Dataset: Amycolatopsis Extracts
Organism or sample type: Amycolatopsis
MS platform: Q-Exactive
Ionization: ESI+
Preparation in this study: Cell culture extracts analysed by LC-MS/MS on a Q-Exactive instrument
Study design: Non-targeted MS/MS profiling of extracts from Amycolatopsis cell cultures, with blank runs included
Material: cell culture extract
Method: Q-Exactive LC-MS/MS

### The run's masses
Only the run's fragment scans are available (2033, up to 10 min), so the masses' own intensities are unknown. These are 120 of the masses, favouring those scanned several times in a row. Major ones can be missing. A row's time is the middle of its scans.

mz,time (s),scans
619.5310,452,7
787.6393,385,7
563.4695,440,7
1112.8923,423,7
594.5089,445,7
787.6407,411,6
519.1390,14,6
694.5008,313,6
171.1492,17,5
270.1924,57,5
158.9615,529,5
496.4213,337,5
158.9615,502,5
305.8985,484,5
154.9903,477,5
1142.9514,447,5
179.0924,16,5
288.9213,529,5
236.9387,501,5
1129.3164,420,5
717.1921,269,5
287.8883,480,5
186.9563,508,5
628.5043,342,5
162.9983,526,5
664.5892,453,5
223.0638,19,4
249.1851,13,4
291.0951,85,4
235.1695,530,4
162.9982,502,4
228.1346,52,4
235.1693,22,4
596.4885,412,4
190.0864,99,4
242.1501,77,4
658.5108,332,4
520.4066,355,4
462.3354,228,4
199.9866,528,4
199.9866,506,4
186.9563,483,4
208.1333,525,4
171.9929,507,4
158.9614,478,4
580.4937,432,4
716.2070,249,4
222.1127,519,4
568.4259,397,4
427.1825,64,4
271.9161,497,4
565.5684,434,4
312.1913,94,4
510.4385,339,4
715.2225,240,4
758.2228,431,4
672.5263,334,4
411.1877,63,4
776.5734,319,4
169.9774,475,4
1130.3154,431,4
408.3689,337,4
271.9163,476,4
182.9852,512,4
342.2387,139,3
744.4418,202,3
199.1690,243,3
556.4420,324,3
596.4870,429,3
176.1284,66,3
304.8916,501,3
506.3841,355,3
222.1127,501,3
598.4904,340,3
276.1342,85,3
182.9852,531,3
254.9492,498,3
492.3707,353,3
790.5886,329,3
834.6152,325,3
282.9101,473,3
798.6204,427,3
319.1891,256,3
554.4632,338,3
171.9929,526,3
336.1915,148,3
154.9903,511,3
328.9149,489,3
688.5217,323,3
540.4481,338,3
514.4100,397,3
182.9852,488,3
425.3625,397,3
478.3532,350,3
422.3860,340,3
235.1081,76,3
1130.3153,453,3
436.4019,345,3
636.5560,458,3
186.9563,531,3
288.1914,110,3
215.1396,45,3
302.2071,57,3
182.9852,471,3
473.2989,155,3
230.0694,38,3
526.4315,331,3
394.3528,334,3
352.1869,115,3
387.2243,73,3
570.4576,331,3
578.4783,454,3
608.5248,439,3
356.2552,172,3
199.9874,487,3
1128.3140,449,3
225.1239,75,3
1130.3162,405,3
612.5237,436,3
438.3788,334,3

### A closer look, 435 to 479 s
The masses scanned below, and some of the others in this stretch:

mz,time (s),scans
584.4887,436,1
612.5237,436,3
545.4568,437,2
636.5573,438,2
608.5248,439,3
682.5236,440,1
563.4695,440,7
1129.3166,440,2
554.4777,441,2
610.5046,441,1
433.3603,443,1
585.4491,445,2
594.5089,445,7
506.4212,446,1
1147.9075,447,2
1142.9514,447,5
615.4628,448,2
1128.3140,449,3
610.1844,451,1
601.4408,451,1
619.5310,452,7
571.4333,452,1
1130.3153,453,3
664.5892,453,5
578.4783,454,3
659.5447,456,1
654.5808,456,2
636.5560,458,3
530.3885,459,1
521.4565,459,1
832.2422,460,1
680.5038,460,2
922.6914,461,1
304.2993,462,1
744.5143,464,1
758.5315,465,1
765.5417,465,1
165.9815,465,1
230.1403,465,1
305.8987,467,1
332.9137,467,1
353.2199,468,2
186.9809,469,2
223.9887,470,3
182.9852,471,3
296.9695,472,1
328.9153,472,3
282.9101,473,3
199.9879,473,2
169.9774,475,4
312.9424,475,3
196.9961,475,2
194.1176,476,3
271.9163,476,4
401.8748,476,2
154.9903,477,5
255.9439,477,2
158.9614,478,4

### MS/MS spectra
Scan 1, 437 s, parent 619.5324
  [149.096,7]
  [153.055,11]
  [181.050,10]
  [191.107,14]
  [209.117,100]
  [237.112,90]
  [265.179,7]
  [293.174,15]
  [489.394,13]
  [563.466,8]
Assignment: Ion formula probably C39H71O5+. This ion alone may not settle the call.
Peak assignments: 563.466 C35H63O5+ (C4H8 lost) | 489.394 C31H53O4+ | 293.174 C17H25O4+ | 265.179 C16H25O3+ | 237.112 C13H17O4+ | 209.117 C12H17O3+ | 191.107 C12H15O2+ | 181.050 C9H9O4+ | 153.055 C8H9O3+ | 149.096 C10H13O+

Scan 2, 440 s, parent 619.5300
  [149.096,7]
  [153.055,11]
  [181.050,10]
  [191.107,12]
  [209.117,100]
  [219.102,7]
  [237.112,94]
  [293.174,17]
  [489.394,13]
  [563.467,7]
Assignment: Ion formula probably C39H71O5+. This ion alone may not settle the call.
Peak assignments: 563.467 C35H63O5+ (C4H8 lost) | 489.394 C31H53O4+ | 293.174 C17H25O4+ | 237.112 C13H17O4+ | 219.102 C13H15O3+ | 209.117 C12H17O3+ | 191.107 C12H15O2+ | 181.050 C9H9O4+ | 153.055 C8H9O3+ | 149.096 C10H13O+

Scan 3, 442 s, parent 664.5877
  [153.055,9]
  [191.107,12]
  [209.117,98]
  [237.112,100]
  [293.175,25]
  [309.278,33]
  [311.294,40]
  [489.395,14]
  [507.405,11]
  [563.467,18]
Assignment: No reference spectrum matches. Candidate ion formulas, none certain: C41H78NO5+, score 0.83. The first would be C41H74O5 as [M+NH4]+. If C41H78NO5+: fragments: 563.467 C35H63O5+, 507.405 C31H55O5+, 311.294 C20H39O2+, 309.278 C20H37O2+, 293.175 C17H25O4+, 237.112 C13H17O4+, 209.117 C12H17O3+, 191.107 C12H15O2+, 153.055 C8H9O3+.

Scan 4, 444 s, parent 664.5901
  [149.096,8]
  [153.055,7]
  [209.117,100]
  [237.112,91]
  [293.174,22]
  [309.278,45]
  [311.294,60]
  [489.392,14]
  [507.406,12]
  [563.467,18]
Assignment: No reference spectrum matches. Candidate ion formulas, none certain: C41H78NO5+, score 0.48. By mass alone: 153.055 C8H9O3+.

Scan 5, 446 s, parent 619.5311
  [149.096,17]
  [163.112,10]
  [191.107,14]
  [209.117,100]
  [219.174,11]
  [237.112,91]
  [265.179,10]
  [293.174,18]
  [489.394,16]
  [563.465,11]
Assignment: Ion formula probably C39H71O5+. This ion alone may not settle the call.
Peak assignments: 563.465 C35H63O5+ (C4H8 lost) | 489.394 C31H53O4+ | 293.174 C17H25O4+ | 265.179 C16H25O3+ | 237.112 C13H17O4+ | 219.174 C15H23O+ | 209.117 C12H17O3+ | 191.107 C12H15O2+ | 163.112 C11H15O+ | 149.096 C10H13O+

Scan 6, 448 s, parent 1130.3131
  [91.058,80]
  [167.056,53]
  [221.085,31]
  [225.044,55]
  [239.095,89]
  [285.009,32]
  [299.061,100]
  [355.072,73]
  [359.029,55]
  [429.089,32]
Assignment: Likely siloxane background ion.

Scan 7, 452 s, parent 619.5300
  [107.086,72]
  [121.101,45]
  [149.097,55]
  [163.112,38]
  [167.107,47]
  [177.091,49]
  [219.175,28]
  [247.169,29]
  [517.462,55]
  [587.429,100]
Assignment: Ion formula probably C39H71O5+. This ion alone may not settle the call.
Peak assignments: 517.462 C34H61O3+ | 247.169 C16H23O2+ | 219.175 C15H23O+ | 177.091 C11H13O2+ | 167.107 C10H15O2+ | 163.112 C11H15O+ | 149.097 C10H13O+ | 121.101 C9H13+ | 107.086 C8H11+

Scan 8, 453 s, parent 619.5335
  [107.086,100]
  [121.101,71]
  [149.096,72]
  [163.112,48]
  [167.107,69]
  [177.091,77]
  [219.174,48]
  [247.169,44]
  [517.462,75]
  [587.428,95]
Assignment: Ion formula probably C39H71O5+. This ion alone may not settle the call.
Peak assignments: 517.462 C34H61O3+ | 247.169 C16H23O2+ | 219.174 C15H23O+ | 177.091 C11H13O2+ | 167.107 C10H15O2+ | 163.112 C11H15O+ | 149.096 C10H13O+ | 121.101 C9H13+ | 107.086 C8H11+

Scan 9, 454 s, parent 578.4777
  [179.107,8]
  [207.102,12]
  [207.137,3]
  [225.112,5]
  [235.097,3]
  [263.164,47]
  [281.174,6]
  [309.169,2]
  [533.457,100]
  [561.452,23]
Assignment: Ion C35H64NO5+, likely [M+NH4]+ of C35H60O5; structure open.
Peak assignments: 561.452 C35H61O5+ (NH3 lost) | 533.457 C34H61O4+ (CH3NO lost) | 281.174 C16H25O4+ | 263.164 C16H23O3+ | 225.112 C12H17O4+ | 207.102 C12H15O3+ | 179.107 C11H15O2+

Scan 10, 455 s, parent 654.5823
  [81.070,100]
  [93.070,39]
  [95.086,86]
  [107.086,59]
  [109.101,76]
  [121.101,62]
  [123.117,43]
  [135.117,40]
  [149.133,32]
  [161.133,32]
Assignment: Ion formula probably C43H76NO3+.
Peak assignments: 161.133 C12H17+ | 149.133 C11H17+ | 135.117 C10H15+ | 123.117 C9H15+ | 121.101 C9H13+ | 109.101 C8H13+ | 107.086 C8H11+ | 95.086 C7H11+ | 93.070 C7H9+ | 81.070 C6H9+

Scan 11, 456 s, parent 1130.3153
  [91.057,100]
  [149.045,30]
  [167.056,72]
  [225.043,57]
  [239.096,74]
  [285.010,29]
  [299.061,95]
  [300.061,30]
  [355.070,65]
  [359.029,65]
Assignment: Likely siloxane background ion.

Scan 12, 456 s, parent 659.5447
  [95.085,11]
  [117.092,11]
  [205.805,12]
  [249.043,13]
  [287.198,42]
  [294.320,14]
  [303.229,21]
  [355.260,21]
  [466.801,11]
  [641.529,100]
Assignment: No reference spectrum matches. No formula scored well. By mass alone: 117.092 C6H13O2+, 95.085 C7H11+.

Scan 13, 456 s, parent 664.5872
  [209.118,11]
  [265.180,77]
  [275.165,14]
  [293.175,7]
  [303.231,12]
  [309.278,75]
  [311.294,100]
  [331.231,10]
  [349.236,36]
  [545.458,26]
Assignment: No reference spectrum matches. Candidate ion formulas, none certain: C41H78NO5+, score 0.86. The first would be C41H74O5 as [M+NH4]+. If C41H78NO5+: fragment formulas: 349.236 C21H33O4+, 311.294 C20H39O2+, 309.278 C20H37O2+, 303.231 C20H31O2+, 293.175 C17H25O4+, 275.165 C17H23O3+, 265.180 C16H25O3+, 209.118 C12H17O3+.

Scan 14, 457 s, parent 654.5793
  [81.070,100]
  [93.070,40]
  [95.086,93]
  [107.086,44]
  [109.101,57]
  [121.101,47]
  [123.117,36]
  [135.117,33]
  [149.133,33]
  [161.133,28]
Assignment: Ion formula probably C43H76NO3+.
Peak assignments: 161.133 C12H17+ | 149.133 C11H17+ | 135.117 C10H15+ | 123.117 C9H15+ | 121.101 C9H13+ | 109.101 C8H13+ | 107.086 C8H11+ | 95.086 C7H11+ | 93.070 C7H9+ | 81.070 C6H9+

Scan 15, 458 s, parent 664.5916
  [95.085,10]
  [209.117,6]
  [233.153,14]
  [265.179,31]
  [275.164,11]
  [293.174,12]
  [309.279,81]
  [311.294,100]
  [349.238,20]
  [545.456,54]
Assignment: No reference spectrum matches. Candidate ion formulas, none certain: C41H78NO5+, score 0.15. By mass alone: 95.085 C7H11+.

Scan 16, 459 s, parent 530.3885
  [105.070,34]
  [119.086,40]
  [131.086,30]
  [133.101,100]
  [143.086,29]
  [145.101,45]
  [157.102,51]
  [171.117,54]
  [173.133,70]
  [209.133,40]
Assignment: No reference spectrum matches. No formula scored well. By mass alone: 173.133 C13H17+, 171.117 C13H15+, 157.102 C12H13+, 145.101 C11H13+, 143.086 C11H11+, 133.101 C10H13+, 131.086 C10H11+, 119.086 C9H11+, 105.070 C8H9+.

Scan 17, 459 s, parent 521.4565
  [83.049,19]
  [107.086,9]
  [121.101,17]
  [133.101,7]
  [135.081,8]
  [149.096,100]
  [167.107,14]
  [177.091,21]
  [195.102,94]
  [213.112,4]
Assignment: Ion formula probably C33H61O4+.
Peak assignments: 213.112 C11H17O4+ | 195.102 C11H15O3+ | 177.091 C11H13O2+ | 167.107 C10H15O2+ | 149.096 C10H13O+ | 135.081 C9H11O+ | 133.101 C10H13+ | 121.101 C9H13+ | 107.086 C8H11+ | 83.049 C5H7O+

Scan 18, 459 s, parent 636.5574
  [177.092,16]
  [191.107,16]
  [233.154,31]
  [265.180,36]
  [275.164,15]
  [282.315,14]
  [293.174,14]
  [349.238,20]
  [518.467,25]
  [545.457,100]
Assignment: Ion C39H74NO5+, likely [M+NH4]+ of C39H70O5; structure open. A better scan would help confirm this.
Peak assignments: 349.238 C21H33O4+ | 293.174 C17H25O4+ | 282.315 C19H40N+ | 275.164 C17H23O3+ | 265.180 C16H25O3+ | 233.154 C15H21O2+ | 191.107 C12H15O2+ | 177.092 C11H13O2+

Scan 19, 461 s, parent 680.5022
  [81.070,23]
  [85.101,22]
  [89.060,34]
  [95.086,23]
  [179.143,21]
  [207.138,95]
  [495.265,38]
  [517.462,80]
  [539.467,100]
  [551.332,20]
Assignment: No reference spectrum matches. No formula scored well. By mass alone: 95.086 C7H11+, 89.060 C4H9O2+, 85.101 C6H13+, 81.070 C6H9+.

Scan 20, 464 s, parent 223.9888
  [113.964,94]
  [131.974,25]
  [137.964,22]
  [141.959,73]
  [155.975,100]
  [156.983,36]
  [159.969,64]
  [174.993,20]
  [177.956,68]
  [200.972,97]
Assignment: Likely inorganic or metal-containing ion.

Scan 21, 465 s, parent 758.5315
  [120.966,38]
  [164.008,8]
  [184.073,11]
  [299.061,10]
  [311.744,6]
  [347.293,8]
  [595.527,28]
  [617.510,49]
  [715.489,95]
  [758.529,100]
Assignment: Ion formula C39H78NNaO9P+; adduct and structure open. Likely class: Glycerophospholipids.
Peak assignments: 758.529 precursor | 715.489 C37H73NaO9P+ (C2H5N lost) | 617.510 C37H70NaO5+ | 164.008 C2H8NNaO4P+

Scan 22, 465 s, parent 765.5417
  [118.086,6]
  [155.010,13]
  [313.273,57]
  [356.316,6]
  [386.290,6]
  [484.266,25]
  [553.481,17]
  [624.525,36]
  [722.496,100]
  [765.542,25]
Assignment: Ion formula probably C39H78N2O10P+.
Peak assignments: 765.542 precursor | 722.496 C37H73NO10P+ (C2H5N lost) | 553.481 C34H65O5+ | 484.266 C21H43NO9P+ | 386.290 C21H40NO5+ | 356.316 C21H42NO3+ | 313.273 C19H37O3+ | 155.010 C3H8O5P+ | 118.086 C5H12NO2+

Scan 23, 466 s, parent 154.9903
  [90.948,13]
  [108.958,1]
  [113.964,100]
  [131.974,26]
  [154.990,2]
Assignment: Likely inorganic or metal-containing ion.

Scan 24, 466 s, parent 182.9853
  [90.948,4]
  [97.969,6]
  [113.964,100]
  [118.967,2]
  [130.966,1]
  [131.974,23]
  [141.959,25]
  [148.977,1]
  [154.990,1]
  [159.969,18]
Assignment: Likely inorganic or metal-containing ion.

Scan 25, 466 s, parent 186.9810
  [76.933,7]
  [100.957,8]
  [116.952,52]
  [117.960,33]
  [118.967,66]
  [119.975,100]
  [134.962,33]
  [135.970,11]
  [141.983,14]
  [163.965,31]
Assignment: Likely inorganic or metal-containing ion.

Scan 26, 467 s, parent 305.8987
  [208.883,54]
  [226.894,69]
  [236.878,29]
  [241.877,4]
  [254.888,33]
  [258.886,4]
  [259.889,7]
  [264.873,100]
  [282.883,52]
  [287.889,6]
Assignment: Likely inorganic or metal-containing ion.

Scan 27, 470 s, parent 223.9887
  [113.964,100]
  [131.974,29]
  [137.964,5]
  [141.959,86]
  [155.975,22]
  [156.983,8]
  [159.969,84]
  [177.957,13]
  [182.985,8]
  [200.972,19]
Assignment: Likely inorganic or metal-containing ion.

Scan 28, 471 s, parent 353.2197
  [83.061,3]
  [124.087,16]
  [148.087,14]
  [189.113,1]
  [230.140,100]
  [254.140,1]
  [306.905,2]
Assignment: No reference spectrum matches. Candidate ion formulas, none certain: C17H29N4O4+, score 0.08. By mass alone: 124.087 C6H10N3+.

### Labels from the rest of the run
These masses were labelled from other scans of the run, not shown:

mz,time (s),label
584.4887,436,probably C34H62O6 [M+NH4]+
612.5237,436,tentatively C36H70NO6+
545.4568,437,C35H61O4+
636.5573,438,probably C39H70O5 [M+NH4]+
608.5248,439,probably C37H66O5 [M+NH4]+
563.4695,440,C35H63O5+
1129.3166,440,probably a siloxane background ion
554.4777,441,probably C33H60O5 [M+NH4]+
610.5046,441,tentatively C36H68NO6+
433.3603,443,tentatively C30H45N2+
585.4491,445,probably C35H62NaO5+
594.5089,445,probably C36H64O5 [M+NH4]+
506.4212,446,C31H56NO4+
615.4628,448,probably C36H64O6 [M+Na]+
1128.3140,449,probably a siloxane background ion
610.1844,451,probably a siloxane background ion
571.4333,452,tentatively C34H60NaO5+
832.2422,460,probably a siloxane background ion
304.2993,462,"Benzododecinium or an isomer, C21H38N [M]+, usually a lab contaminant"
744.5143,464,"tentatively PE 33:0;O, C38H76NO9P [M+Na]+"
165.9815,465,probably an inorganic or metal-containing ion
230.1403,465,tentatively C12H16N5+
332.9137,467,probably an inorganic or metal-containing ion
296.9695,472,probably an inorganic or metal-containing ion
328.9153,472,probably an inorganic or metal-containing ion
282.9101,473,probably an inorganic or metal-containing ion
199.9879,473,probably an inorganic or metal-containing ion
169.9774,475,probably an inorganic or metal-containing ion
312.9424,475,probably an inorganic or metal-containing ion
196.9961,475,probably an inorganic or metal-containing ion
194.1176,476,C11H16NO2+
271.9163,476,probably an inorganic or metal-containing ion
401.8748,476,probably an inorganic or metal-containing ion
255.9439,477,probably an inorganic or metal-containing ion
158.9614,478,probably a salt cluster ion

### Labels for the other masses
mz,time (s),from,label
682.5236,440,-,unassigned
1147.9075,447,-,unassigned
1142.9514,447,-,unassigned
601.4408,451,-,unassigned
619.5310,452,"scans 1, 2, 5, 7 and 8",tentatively C39H71O5+
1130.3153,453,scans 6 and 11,probably a siloxane background ion
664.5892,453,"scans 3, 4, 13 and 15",unassigned
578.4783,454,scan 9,probably C35H60O5 [M+NH4]+
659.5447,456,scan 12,unassigned
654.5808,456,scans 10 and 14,tentatively C43H76NO3+
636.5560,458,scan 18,probably C39H70O5 [M+NH4]+
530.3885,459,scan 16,unassigned
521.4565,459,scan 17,tentatively C33H61O4+
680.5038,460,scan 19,unassigned
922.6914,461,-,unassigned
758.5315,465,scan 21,C39H78NNaO9P+
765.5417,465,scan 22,tentatively C39H78N2O10P+
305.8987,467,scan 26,probably an inorganic or metal-containing ion
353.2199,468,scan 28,unassigned
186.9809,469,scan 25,probably an inorganic or metal-containing ion
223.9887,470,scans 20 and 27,probably an inorganic or metal-containing ion
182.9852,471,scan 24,probably an inorganic or metal-containing ion
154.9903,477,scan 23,probably an inorganic or metal-containing ion